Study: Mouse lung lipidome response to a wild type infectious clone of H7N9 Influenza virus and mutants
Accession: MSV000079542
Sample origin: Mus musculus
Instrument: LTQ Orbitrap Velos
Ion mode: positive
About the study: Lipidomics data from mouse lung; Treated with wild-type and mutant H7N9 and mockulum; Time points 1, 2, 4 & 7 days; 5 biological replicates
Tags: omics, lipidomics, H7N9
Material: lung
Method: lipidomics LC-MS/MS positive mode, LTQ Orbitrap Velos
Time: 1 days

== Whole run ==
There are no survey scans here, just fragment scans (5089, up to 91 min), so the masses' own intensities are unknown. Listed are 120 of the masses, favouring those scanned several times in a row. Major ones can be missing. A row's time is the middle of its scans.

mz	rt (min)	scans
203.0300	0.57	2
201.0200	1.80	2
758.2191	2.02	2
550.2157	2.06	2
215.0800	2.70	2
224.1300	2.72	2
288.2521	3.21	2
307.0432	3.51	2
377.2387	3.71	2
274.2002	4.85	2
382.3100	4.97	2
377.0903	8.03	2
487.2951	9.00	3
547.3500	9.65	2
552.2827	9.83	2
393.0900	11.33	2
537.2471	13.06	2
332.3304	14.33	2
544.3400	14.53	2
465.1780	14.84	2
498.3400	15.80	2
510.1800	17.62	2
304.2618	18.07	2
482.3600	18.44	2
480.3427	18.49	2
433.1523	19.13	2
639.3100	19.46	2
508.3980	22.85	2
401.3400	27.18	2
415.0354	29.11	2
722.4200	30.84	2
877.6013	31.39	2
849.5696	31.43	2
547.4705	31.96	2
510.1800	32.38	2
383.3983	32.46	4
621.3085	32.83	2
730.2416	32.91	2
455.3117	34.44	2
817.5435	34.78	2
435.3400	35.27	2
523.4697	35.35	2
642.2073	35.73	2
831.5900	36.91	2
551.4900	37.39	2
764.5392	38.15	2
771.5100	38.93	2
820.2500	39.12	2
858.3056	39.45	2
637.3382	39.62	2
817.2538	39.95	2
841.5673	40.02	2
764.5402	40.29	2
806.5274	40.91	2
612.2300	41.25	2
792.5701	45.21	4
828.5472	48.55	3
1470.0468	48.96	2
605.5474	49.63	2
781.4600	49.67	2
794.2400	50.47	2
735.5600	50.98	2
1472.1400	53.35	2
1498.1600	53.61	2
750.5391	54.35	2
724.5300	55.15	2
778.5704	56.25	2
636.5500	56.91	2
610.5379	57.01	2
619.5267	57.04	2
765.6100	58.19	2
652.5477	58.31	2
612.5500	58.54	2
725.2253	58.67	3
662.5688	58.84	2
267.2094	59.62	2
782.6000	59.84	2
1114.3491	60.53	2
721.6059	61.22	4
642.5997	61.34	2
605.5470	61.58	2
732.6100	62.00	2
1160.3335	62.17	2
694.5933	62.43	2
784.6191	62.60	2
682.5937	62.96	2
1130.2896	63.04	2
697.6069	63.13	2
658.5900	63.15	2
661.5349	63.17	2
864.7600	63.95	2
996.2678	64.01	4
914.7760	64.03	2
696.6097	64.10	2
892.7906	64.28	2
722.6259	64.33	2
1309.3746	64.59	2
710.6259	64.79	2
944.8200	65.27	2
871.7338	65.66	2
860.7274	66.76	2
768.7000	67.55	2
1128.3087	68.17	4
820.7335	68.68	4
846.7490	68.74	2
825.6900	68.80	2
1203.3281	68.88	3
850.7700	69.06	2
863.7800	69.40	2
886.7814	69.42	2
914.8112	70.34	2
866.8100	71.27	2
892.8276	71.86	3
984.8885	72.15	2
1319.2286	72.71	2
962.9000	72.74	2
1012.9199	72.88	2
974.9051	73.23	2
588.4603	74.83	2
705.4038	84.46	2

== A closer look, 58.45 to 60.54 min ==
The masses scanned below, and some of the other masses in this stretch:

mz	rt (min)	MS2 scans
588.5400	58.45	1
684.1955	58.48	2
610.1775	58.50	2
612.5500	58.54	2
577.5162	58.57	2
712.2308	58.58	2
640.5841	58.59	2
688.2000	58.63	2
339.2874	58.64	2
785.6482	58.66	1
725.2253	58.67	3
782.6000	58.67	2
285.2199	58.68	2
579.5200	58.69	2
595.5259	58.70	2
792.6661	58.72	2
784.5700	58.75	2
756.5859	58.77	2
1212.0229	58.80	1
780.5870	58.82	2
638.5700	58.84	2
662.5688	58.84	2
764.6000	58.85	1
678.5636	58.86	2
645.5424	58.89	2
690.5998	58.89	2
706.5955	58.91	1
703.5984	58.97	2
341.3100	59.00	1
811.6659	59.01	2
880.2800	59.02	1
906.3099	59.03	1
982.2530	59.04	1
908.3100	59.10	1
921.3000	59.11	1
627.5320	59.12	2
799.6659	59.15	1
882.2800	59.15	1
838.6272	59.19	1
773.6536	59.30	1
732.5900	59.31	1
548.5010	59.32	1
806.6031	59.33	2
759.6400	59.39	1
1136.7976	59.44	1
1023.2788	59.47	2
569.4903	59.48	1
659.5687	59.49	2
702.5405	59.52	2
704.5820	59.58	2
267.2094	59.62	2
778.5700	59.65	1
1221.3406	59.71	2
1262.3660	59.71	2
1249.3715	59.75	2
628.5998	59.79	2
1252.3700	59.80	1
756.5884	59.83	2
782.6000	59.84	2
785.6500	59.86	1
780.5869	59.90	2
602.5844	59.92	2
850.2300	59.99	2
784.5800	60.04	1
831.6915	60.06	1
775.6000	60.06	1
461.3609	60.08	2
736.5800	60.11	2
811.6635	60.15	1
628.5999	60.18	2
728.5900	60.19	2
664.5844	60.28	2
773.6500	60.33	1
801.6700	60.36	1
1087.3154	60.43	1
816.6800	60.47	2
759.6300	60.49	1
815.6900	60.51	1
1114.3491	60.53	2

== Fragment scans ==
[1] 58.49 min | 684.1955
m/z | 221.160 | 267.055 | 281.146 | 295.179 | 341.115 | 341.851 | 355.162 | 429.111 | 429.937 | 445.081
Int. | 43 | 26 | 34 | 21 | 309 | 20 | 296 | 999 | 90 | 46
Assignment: Reads as siloxane background ion. This scan alone may not settle the call.

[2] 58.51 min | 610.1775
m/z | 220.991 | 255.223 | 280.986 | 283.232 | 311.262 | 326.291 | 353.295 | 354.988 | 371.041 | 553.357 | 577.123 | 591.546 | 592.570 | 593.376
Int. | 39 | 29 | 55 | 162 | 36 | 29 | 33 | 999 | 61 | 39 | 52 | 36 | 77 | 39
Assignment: Reads as siloxane background ion. This scan alone may not settle the call.

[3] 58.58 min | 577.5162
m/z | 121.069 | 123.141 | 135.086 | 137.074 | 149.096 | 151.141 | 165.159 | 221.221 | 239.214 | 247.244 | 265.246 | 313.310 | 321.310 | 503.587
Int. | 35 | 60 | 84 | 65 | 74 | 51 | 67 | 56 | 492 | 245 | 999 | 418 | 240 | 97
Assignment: Ion formula probably C37H69O4+.

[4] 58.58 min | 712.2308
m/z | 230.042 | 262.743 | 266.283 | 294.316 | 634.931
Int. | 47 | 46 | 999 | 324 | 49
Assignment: Tentative formulas, best first: C21H46NO25+, score 0.09.

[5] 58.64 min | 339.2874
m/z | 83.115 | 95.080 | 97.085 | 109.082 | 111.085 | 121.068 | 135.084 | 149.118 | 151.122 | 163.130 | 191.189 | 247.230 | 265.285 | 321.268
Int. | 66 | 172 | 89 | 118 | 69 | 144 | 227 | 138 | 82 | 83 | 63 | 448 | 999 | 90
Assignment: Ion formula C21H39O3+; adduct and structure open. This scan alone may not settle the call. Much of the strong signal is not assigned to this ion.

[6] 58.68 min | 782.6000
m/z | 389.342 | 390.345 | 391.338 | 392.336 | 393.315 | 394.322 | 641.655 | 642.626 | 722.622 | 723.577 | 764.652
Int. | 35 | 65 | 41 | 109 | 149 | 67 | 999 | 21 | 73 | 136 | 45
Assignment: Ion formula probably C45H85NO7P+. Much of the strong signal is not assigned to this ion.

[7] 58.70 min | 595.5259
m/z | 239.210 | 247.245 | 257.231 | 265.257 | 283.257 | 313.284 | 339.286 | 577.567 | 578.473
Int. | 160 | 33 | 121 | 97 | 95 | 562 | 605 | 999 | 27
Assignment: Ion formula probably C37H71O5+. Much of the strong signal is not assigned to this ion.

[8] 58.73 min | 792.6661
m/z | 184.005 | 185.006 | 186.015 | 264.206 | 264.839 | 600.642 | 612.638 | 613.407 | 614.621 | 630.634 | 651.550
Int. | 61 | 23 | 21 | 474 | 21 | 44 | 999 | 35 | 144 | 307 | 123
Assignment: Ion formula C48H90NO7+; adduct and structure open. This scan alone may not settle the call.

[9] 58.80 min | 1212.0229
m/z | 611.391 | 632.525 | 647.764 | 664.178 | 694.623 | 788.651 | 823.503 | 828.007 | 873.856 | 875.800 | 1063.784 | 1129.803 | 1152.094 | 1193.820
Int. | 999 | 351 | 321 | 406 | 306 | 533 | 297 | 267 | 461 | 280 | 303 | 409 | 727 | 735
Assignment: Ion formula probably C74H140NaO10+. Another ion of the same compound would help confirm this.

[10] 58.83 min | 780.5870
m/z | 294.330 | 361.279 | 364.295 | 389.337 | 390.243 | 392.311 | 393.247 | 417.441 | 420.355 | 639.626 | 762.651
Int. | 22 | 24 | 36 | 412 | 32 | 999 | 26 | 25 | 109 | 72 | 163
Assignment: Ion formula probably C45H83NO7P+. This scan alone may not settle the call.

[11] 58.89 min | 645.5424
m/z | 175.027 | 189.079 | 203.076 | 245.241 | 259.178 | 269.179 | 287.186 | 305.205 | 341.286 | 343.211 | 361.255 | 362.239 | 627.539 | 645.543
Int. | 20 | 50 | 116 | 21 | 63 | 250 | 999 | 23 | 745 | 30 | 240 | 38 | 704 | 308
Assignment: Ion formula probably C41H73O5+. This scan alone may not settle the call.

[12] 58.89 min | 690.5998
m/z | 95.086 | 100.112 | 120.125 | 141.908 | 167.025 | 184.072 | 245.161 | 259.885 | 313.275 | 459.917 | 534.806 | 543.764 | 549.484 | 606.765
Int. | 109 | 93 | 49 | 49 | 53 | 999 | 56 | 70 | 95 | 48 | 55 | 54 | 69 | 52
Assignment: By mass alone: 100.112 C6H14N+, 95.086 C7H11+.

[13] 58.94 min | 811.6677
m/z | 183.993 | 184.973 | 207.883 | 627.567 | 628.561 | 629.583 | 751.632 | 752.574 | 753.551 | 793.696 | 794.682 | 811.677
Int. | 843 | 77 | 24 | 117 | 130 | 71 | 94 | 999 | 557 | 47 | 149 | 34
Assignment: Ion formula probably C47H92N2O6P+. Another ion of the same compound would help confirm this. Much of the strong signal is not assigned to this ion.

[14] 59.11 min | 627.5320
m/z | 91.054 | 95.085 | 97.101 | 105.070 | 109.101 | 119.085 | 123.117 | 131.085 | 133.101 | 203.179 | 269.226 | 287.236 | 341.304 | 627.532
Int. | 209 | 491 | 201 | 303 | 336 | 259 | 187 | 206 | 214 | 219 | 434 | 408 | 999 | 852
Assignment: Ion formula probably C41H71O4+.
Peaks: m/z 91.054 C7H7+; m/z 95.085 C7H11+; m/z 97.101 C7H13+; m/z 105.070 C8H9+; m/z 109.101 C8H13+; m/z 119.085 C9H11+; m/z 123.117 C9H15+; m/z 131.085 C10H11+; m/z 133.101 C10H13+; m/z 203.179 C15H23+; m/z 269.226 C20H29+; m/z 287.236 C20H31O+; m/z 341.304 C21H41O3+; m/z 627.532 C41H71O4+ (precursor)

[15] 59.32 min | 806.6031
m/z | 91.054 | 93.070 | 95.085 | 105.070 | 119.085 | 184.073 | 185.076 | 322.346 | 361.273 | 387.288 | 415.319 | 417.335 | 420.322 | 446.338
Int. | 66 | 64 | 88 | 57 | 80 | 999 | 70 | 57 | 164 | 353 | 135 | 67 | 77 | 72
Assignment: Ion formula probably C47H85NO7P+.
Peaks: m/z 91.054 C7H7+; m/z 93.070 C7H9+; m/z 95.085 C7H11+; m/z 105.070 C8H9+; m/z 119.085 C9H11+; m/z 184.073 C5H15NO4P+; m/z 322.346 C22H44N+; m/z 361.273 C23H37O3+; m/z 387.288 C25H39O3+; m/z 415.319 C27H43O3+; m/z 417.335 C27H45O3+; m/z 420.322 C22H47NO4P+; m/z 446.338 C24H49NO4P+

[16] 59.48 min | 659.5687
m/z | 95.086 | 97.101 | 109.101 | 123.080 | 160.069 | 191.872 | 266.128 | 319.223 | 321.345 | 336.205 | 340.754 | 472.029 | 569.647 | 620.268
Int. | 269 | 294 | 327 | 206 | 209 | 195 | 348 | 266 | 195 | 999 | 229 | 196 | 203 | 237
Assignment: By mass alone: 123.080 C8H11O+, 109.101 C8H13+, 97.101 C7H13+, 95.086 C7H11+.

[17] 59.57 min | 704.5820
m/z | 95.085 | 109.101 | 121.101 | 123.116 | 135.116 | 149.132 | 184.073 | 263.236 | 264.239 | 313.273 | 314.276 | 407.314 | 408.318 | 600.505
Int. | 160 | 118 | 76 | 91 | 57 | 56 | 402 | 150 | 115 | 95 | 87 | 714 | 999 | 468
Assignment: By mass alone: 149.132 C11H17+, 135.116 C10H15+, 123.116 C9H15+, 121.101 C9H13+, 109.101 C8H13+, 95.085 C7H11+.

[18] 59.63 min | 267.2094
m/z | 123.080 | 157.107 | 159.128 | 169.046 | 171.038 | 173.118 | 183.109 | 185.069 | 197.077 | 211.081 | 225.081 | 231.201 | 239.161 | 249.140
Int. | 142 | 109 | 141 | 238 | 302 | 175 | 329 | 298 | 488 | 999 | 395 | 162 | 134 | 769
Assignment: Ion formula C20H27+; adduct and structure open. This scan alone may not settle the call. Much of the strong signal is not assigned to this ion.

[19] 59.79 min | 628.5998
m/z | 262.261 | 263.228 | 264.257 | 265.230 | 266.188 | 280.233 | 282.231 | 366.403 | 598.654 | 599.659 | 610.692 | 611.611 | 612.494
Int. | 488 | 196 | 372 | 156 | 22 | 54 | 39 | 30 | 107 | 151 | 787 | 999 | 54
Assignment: Ion formula C42H78NO2+; adduct and structure open. This scan alone may not settle the call. Much of the strong signal is not assigned to this ion.

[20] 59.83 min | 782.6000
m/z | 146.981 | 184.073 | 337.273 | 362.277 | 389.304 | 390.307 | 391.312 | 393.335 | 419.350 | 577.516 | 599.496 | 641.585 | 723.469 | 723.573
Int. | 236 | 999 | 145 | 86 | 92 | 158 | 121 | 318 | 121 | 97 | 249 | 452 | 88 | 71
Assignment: Ion formula probably C45H85NO7P+. This scan alone may not settle the call.
Peaks: m/z 184.073 C5H15NO4P+; m/z 337.273 C21H37O3+; m/z 389.304 C25H41O3+; m/z 393.335 C25H45O3+; m/z 419.350 C27H47O3+; m/z 577.516 C37H69O4+; m/z 641.585 C43H77O3+ (C2H8NO4P lost)

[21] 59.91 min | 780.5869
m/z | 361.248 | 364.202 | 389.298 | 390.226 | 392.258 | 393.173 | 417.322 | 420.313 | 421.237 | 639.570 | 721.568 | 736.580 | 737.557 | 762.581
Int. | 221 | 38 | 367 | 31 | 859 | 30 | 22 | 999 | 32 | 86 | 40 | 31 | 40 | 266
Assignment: Ion C45H83NO7P+, likely [M+H]+ of C45H82NO7P; structure open. Likely class: Glycerophospholipids.
Peaks: m/z 361.248 C19H38O4P+; m/z 392.258 C26H34NO2+; m/z 639.570 C43H75O3+ (C2H8NO4P lost); m/z 762.581 C45H81NO6P+ (H2O lost)

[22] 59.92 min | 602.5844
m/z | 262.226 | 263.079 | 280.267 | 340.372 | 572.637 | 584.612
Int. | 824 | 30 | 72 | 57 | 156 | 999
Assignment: Ion formula C40H76NO2+; adduct and structure open. This scan alone may not settle the call. Much of the strong signal is not assigned to this ion.

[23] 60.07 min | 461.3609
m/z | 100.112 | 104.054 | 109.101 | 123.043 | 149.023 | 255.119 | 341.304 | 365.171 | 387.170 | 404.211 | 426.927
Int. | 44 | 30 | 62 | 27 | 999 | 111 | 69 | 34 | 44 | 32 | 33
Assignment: Ion C29H49O4+, likely [M+H]+ of C29H48O4; structure open. Likely class: Benzene and substituted derivatives.
Chance of each structure for C29H48O4 [M+H]+: 1-O-decyl 2-O-undecyl benzene-1,2-dicarboxylate, CCCCCCCCCCCOC(=O)c1ccccc1C(=O)OCCCCCCCCCC: 0.16; 2-henicosoxycarbonylbenzoic acid, CCCCCCCCCCCCCCCCCCCCCOC(=O)c1ccccc1C(=O)O: 0.10; 2-O-heptan-2-yl 1-O-tetradecyl benzene-1,2-dicarboxylate, CCCCCCCCCCCCCCOC(=O)c1ccccc1C(=O)OC(C)CCCCC: 0.03; something else: 0.71
Peaks: m/z 109.101 C8H13+; m/z 149.023 C8H5O3+; m/z 341.304 C21H41O3+ (C8H8O lost)

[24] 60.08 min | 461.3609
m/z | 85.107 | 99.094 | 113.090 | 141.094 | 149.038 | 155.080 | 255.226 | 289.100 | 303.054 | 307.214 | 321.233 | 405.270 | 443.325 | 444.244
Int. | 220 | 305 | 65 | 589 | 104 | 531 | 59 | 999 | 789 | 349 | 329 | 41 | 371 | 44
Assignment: Ion formula C29H49O4+; adduct and structure open. This scan alone may not settle the call. Much of the strong signal is not assigned to this ion.

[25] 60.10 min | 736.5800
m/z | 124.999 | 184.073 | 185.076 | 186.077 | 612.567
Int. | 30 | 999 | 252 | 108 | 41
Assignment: A weak lead: PC O-32:0;O, C40H82NO8P, [M+H]+.
Peaks: m/z 184.073 C5H15NO4P+

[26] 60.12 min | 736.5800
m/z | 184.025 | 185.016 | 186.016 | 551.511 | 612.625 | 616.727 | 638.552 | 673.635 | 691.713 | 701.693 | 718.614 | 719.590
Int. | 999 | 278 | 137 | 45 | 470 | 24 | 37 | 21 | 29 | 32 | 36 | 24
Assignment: Ion formula probably C40H83NO8P+. This scan alone may not settle the call.

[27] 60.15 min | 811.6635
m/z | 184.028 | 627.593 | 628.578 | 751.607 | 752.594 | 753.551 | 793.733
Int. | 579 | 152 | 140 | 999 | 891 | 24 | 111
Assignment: Ion formula probably C45H93N2NaO6P+. This scan alone may not settle the call.
Peaks: m/z 751.607 C42H85N2NaO5P+ (C3H8O lost); m/z 752.594 C42H84NNaO6P+ (C3H9N lost)

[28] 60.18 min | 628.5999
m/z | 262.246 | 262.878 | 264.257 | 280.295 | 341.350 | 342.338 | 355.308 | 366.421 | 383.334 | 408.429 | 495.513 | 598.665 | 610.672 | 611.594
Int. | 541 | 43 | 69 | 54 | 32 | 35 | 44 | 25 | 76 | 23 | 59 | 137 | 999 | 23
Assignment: Ion formula C42H78NO2+; adduct and structure open. This scan alone may not settle the call. Much of the strong signal is not assigned to this ion.

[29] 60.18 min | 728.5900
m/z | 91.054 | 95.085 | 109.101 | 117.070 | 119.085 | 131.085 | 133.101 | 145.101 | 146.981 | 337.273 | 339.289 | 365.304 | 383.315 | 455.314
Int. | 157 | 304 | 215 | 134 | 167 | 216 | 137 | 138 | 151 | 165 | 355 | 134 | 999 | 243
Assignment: By mass alone: 145.101 C11H13+, 133.101 C10H13+, 131.085 C10H11+, 119.085 C9H11+, 117.070 C9H9+, 109.101 C8H13+, 95.085 C7H11+, 91.054 C7H7+. Possible markers: 91.054 (benzyl or tropylium).

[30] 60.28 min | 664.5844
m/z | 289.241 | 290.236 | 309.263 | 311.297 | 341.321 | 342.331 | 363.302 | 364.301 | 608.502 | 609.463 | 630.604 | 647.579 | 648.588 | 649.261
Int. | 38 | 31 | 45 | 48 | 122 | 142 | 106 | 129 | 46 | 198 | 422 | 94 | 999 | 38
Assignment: Ion formula probably C41H78NO5+.

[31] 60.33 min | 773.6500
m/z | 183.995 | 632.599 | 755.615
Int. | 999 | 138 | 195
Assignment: Ion formula probably C44H90N2O6P+. This scan alone may not settle the call.

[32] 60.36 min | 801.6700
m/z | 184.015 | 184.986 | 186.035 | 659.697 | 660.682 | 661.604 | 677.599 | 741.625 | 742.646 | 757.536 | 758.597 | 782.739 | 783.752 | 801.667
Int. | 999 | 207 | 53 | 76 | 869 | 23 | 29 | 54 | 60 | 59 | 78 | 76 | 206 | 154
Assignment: A weak lead: PE-Cer 44:2;O2, C46H91N2O6P, [M+H]+. What was isolated is the M+2 isotope of that ion.

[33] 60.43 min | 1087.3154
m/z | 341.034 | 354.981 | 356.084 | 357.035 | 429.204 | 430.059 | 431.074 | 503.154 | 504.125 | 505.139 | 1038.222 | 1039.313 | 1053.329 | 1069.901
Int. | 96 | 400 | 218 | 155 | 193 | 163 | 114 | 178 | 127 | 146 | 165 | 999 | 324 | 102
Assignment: Neutral losses: H2S to 1053.329, CH4S to 1039.313.

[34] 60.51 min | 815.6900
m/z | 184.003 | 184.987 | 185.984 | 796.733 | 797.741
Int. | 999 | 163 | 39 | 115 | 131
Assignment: Ion formula probably C47H96N2O6P+.

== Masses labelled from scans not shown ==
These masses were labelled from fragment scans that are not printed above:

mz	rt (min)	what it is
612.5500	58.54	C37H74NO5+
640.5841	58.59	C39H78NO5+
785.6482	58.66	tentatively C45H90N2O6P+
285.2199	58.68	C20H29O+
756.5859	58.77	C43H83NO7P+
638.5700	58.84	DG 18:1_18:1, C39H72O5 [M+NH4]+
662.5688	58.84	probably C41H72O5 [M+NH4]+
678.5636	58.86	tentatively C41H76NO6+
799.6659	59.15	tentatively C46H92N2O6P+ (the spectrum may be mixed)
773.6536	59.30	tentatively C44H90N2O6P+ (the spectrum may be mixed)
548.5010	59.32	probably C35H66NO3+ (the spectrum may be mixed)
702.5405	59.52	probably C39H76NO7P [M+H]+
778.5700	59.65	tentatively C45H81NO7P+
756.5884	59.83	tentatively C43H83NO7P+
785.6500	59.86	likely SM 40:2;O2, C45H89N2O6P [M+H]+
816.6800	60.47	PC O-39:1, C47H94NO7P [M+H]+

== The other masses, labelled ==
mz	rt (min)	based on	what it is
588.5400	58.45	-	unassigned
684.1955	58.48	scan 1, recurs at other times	probably a siloxane background ion (perhaps background, or a peak's tail)
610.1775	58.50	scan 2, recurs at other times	probably a siloxane background ion (perhaps background, or a peak's tail)
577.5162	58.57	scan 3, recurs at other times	tentatively C37H69O4+ (perhaps background, or a peak's tail)
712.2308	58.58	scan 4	unassigned
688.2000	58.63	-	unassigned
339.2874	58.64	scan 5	probably C21H39O3+ (the spectrum may be mixed)
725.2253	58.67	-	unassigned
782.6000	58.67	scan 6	tentatively C45H85NO7P+ (the spectrum may be mixed)
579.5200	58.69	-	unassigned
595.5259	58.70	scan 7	tentatively C37H71O5+ (the spectrum may be mixed)
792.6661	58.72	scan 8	probably C48H90NO7+
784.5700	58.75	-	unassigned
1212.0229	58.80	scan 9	tentatively C74H140NaO10+
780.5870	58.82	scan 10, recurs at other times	tentatively C45H83NO7P+ (perhaps background, or a peak's tail)
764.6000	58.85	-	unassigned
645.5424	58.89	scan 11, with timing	probably [M+H]+ of the molecule that gives 662.5688 (C41H72O5)
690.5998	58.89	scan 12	unassigned
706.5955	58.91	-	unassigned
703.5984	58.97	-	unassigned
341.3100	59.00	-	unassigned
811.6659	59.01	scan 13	tentatively C47H92N2O6P+ (the spectrum may be mixed)
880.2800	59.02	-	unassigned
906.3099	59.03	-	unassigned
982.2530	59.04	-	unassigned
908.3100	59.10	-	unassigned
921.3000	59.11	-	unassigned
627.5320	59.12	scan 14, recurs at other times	tentatively C41H71O4+ (perhaps background, or a peak's tail)
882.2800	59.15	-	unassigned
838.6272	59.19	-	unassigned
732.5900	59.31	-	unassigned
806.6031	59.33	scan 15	tentatively C47H85NO7P+
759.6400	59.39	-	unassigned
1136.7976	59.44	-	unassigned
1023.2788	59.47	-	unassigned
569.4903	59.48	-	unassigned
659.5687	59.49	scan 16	unassigned
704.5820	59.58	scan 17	unassigned
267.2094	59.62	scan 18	probably C20H27+ (the spectrum may be mixed)
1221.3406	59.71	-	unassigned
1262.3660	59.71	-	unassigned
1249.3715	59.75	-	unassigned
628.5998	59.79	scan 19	probably C42H78NO2+ (the spectrum may be mixed)
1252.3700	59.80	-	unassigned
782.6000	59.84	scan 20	tentatively C45H85NO7P+
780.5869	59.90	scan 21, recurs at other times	probably C45H82NO7P [M+H]+ (perhaps background, or a peak's tail)
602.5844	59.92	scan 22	probably C40H76NO2+ (the spectrum may be mixed)
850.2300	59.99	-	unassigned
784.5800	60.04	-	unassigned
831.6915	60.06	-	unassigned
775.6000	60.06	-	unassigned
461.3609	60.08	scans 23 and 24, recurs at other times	probably C29H48O4 [M+H]+ (perhaps background, or a peak's tail)
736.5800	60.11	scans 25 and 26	tentatively PC O-32:0;O, C40H82NO8P [M+H]+
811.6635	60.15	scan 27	tentatively C45H93N2NaO6P+
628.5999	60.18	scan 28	probably C42H78NO2+ (the spectrum may be mixed)
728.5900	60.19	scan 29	unassigned
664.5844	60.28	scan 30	tentatively C41H78NO5+
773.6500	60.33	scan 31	tentatively C44H90N2O6P+
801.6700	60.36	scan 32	perhaps an isotope peak of C46H92N2O6P+
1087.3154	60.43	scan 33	unassigned
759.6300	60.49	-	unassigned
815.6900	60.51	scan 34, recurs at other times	tentatively C47H96N2O6P+ (perhaps background, or a peak's tail)
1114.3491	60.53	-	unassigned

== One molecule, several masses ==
- At 58.84 min, 2 masses probably come from one molecule, C41H72O5: 662.5688 [M+NH4]+ and 645.5424 [M+H]+.